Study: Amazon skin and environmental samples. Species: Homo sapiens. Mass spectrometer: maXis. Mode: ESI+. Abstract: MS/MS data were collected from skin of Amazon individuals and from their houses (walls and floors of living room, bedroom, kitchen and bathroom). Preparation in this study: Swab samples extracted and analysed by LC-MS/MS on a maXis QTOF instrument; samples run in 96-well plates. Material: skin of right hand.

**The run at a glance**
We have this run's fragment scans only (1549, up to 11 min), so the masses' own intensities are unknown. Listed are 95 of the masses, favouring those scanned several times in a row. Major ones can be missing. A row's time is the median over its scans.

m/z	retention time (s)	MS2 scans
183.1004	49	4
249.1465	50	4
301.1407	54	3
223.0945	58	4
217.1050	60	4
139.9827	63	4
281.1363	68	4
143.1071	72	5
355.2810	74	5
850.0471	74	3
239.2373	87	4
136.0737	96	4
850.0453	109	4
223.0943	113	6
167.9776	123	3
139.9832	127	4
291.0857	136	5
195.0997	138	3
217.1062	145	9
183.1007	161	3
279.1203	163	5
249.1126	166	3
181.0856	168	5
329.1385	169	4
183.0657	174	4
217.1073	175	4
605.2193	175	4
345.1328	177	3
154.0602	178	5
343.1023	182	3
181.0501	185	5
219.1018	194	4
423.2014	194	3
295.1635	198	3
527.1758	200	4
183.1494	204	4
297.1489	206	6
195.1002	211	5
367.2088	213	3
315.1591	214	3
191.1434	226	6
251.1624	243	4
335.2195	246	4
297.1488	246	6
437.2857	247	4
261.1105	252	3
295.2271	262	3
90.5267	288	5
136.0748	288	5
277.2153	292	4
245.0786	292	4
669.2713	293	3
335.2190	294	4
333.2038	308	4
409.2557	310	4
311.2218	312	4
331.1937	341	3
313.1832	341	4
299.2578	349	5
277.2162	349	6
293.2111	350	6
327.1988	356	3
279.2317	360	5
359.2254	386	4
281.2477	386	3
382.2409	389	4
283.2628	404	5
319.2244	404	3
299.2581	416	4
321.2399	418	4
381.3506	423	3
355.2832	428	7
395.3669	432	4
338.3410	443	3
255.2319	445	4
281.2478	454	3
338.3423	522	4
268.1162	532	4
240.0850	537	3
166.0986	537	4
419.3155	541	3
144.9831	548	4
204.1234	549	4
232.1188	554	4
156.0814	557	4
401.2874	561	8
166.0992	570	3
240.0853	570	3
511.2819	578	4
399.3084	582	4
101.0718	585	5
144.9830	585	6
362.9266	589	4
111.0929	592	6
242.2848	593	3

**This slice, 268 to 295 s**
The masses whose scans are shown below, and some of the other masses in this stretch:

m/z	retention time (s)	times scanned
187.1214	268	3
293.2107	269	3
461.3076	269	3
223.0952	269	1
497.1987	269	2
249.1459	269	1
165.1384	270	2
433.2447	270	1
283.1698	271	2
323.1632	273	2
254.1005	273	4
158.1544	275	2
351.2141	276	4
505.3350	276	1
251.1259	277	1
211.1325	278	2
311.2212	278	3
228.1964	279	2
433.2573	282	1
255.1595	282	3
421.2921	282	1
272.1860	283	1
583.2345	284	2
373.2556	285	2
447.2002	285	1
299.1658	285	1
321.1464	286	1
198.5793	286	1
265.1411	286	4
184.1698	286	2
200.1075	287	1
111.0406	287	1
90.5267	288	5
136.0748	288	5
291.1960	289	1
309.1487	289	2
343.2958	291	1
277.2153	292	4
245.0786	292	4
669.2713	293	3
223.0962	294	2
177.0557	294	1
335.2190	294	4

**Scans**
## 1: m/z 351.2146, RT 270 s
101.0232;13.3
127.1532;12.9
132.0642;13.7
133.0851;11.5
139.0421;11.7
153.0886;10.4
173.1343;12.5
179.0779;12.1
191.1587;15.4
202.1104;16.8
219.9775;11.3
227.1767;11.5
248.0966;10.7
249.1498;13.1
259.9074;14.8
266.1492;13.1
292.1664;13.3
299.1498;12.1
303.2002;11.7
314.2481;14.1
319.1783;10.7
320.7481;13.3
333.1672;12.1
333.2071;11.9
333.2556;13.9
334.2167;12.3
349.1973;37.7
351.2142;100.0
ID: Fragments with one fitting formula: 101.0232 C4H5O3+. No formula scored well. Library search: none.

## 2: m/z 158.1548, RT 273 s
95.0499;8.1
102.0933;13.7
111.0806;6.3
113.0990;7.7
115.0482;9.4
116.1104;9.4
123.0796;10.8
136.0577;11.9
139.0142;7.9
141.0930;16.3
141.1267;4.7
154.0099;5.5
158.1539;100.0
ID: Tentative composition C9H20NO+. A better scan would help confirm this.

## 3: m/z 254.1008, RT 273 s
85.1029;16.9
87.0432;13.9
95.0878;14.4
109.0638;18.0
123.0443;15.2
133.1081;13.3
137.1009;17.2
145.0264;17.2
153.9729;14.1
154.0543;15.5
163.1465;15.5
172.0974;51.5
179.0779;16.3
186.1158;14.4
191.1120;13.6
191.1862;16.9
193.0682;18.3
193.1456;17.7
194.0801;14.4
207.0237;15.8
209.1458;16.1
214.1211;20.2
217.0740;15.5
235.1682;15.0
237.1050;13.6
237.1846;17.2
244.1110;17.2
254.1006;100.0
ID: Neutral losses: C2H4O2 to 194.0801. Fragments with one fitting formula: 172.0974 C8H14NO3+, 123.0443 C7H7O2+, 87.0432 C4H7O2+. No formula scored well. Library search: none.

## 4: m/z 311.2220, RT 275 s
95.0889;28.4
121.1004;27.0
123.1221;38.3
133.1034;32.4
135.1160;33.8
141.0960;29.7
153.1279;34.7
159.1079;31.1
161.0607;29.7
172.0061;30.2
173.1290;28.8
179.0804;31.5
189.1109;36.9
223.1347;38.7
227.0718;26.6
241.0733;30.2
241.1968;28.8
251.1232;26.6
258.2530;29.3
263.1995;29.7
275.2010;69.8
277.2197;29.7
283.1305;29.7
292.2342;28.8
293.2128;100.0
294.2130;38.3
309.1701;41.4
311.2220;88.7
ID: Neutral losses: 2 H2O to 275.2010. Likely formula C18H30O4 ([M+H]+, ion C18H31O4+). Much of the strong signal is not assigned to this ion.

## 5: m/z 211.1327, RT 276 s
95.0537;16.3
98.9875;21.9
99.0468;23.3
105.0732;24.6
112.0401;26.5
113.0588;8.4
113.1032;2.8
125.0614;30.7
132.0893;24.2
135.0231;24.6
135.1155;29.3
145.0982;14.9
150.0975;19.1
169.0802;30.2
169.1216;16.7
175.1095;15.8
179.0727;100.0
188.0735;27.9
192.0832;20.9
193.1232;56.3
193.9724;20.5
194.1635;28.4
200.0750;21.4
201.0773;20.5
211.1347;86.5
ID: Neutral losses: C2H2O to 169.1216. No formula scored well. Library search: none.

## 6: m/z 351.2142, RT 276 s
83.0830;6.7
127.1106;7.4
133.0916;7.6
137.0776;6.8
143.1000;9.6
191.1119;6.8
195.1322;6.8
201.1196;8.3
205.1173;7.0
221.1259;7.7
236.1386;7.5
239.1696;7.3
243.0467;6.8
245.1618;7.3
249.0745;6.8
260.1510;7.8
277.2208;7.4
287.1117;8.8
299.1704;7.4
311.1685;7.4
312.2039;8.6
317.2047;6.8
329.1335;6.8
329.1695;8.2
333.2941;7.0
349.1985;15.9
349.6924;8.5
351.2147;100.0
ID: Tentative composition C18H32NaO5+. This ion alone may not settle the call.

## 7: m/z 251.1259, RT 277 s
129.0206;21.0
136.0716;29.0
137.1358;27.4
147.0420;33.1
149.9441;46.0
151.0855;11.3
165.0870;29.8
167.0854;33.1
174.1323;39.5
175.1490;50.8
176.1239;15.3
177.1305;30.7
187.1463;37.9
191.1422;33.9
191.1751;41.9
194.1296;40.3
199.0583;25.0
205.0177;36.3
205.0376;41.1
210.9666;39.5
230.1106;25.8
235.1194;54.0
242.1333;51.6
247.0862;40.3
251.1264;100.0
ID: Tentative composition C12H20NaO4+. This ion alone may not settle the call. Much of the strong signal is not assigned to this ion.

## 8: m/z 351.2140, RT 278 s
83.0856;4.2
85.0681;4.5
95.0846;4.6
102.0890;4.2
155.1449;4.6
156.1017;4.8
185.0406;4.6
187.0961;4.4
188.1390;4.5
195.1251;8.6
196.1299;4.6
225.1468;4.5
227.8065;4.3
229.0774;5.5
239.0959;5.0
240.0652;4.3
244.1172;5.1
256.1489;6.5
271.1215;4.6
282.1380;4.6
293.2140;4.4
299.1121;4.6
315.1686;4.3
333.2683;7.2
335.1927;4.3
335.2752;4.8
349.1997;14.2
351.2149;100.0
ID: Tentative composition C18H32NaO5+. This ion alone may not settle the call.

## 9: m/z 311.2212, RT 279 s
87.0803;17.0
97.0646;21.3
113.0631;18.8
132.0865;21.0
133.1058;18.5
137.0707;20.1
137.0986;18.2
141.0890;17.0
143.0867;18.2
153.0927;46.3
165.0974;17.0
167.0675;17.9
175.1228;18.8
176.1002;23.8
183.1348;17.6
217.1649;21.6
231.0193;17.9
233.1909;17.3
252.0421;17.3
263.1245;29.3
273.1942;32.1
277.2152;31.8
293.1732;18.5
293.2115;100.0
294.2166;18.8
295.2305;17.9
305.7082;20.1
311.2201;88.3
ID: Neutral losses: H2O to 293.2115. Peaks explained: 293.2115 C18H29O3+, 233.1909 C16H25O+, 97.0646 C6H9O+. Tentative composition C18H31O4+. Much of the strong signal is not assigned to this ion.

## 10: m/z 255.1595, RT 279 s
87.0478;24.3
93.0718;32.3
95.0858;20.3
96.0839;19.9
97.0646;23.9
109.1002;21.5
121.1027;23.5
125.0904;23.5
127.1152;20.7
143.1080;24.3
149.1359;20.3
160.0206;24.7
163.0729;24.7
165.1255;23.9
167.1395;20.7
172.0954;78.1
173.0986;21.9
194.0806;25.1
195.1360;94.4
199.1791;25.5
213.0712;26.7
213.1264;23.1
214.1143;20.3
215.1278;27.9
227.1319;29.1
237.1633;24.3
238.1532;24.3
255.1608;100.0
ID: Neutral losses: C6H10O4 to 109.1002. Assigned product ions: 215.1278 C11H19O4+, 97.0646 C6H9O+. Tentative composition C14H23O4+. Much of the strong signal is not assigned to this ion.

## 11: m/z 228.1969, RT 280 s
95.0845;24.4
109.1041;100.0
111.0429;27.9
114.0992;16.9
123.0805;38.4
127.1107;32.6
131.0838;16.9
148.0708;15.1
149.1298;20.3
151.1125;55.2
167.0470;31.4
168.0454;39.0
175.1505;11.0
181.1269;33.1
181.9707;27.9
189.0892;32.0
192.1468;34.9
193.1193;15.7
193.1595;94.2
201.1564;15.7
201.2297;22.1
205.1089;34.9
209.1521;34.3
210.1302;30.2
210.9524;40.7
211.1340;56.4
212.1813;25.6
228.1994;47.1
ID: Neutral losses: H2O + NH3 to 193.1595. Peaks explained: 193.1595 C13H21O+, 151.1125 C10H15O+. Tentative composition C13H26NO2+. Much of the strong signal is not assigned to this ion.

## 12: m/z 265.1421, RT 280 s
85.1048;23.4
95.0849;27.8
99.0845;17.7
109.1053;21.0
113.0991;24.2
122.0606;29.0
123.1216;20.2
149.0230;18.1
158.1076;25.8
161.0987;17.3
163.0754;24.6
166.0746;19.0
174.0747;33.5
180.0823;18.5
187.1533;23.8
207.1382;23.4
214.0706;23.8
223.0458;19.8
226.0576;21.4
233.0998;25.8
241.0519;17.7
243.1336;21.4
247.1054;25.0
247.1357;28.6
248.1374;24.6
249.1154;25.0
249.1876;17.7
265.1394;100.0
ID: Fragments with one fitting formula: 95.0849 C7H11+. No formula scored well. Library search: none.

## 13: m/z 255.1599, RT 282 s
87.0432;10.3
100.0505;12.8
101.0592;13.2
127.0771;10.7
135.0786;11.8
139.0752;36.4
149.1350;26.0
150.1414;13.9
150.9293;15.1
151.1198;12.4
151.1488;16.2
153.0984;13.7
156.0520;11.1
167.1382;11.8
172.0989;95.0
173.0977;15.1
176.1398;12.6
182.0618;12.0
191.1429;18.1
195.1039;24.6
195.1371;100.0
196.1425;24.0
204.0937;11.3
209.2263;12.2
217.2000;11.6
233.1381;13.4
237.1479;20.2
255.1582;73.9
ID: Neutral losses: H2O to 237.1479, CH2O2 + H2O to 191.1429. Fragments: 195.1371 C12H19O2+, 139.0752 C8H11O2+. Tentative composition C14H23O4+.

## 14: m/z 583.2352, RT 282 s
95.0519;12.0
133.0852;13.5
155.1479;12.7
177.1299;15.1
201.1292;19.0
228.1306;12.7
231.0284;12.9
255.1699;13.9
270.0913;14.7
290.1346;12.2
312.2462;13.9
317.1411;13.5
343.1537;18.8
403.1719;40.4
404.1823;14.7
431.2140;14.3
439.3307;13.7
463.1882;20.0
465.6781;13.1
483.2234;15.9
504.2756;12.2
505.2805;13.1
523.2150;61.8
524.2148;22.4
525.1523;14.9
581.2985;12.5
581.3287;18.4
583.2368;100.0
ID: Neutral losses: C2H4O2 to 523.2150, C6H12O6 to 403.1719. No formula scored well. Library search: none.

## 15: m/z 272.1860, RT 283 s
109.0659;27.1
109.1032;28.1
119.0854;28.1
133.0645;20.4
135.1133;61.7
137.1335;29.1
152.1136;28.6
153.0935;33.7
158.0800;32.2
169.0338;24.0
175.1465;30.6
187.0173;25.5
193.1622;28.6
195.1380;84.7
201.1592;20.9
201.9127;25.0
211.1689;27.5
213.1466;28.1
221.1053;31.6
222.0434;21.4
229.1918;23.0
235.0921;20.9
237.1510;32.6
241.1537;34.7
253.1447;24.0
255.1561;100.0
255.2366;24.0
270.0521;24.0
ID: Fragment formulas: 195.1380 C12H19O2+, 137.1335 C10H17+. Tentative composition C14H26NO4+.

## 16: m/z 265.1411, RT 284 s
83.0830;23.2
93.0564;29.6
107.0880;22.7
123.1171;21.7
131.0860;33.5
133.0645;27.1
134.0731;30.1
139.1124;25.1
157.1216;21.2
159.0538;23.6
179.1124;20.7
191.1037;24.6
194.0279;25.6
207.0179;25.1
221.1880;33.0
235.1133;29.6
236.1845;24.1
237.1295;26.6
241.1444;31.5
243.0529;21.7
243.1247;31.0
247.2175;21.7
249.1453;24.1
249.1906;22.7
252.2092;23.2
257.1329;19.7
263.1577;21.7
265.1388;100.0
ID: Fragments with one fitting formula: 139.1124 C9H15O+, 123.1171 C9H15+. No formula scored well. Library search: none.

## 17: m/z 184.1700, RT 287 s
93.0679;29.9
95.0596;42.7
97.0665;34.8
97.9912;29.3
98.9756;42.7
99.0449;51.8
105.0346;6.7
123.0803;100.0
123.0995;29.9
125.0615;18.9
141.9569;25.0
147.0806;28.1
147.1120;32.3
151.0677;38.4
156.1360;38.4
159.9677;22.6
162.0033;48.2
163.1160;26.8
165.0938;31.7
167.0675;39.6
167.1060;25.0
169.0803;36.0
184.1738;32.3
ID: Tentative composition C11H22NO+. A better scan would help confirm this. Much of the strong signal is not assigned to this ion.

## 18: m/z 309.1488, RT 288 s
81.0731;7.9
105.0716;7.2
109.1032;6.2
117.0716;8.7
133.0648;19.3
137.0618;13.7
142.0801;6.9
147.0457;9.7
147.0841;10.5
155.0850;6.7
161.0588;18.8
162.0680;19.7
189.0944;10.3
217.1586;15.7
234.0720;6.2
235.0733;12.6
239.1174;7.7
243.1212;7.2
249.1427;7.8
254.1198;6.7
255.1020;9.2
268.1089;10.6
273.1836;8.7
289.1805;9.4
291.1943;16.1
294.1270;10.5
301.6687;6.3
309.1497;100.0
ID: Fragments: 161.0588 C10H9O2+, 133.0648 C9H9O+. Tentative composition C20H21O3+.

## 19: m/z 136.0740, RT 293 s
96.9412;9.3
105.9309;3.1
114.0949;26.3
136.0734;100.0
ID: Tentative composition C6H11NNaO+. This ion alone may not settle the call.

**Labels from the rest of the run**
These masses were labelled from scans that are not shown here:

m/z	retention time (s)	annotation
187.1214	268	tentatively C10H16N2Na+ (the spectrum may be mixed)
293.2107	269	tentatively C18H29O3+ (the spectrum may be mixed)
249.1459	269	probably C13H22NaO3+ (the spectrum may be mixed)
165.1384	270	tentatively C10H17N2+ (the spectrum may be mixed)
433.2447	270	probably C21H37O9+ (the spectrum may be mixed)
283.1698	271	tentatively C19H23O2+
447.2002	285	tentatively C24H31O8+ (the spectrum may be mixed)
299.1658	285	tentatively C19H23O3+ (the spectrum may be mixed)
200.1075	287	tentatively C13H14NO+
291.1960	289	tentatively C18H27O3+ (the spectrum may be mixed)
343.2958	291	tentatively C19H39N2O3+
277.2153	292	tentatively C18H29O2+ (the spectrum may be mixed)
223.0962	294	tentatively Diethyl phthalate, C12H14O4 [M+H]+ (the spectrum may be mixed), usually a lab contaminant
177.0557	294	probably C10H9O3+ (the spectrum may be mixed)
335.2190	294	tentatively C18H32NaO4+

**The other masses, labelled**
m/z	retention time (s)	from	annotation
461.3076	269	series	likely an ethoxylated polymer, one of a series 44.026 Da apart in neutral mass
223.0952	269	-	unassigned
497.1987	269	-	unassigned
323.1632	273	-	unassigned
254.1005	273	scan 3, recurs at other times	unassigned (perhaps background, or a peak's tail)
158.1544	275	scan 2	tentatively C9H20NO+
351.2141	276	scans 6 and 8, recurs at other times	tentatively C18H32NaO5+ (perhaps background, or a peak's tail)
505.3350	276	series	likely an ethoxylated polymer, one of a series 44.026 Da apart in neutral mass
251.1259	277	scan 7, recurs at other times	tentatively C12H20NaO4+ (the spectrum may be mixed) (perhaps background, or a peak's tail)
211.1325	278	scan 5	unassigned
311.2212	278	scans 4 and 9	probably C18H30O4 [M+H]+ (the spectrum may be mixed)
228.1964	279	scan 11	tentatively C13H26NO2+ (the spectrum may be mixed)
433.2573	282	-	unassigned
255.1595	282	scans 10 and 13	tentatively C14H23O4+ (the spectrum may be mixed)
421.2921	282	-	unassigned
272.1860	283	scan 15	tentatively C14H26NO4+
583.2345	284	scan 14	unassigned
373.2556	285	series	likely an ethoxylated polymer, one of a series 44.026 Da apart in neutral mass
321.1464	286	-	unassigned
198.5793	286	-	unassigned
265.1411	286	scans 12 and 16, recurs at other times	unassigned (perhaps background, or a peak's tail)
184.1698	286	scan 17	tentatively C11H22NO+ (the spectrum may be mixed)
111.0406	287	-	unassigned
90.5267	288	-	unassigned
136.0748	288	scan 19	tentatively C6H11NNaO+
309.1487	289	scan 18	tentatively C20H21O3+
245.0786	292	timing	probably [M+Na]+ of the molecule that gives 223.0962 (tentatively Diethyl phthalate), usually a lab contaminant
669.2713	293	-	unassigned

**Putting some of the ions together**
- At 294 s, 2 masses probably come from one molecule, tentatively Diethyl phthalate (C12H14O4), usually a lab contaminant: 223.0962 [M+H]+ and 245.0786 [M+Na]+.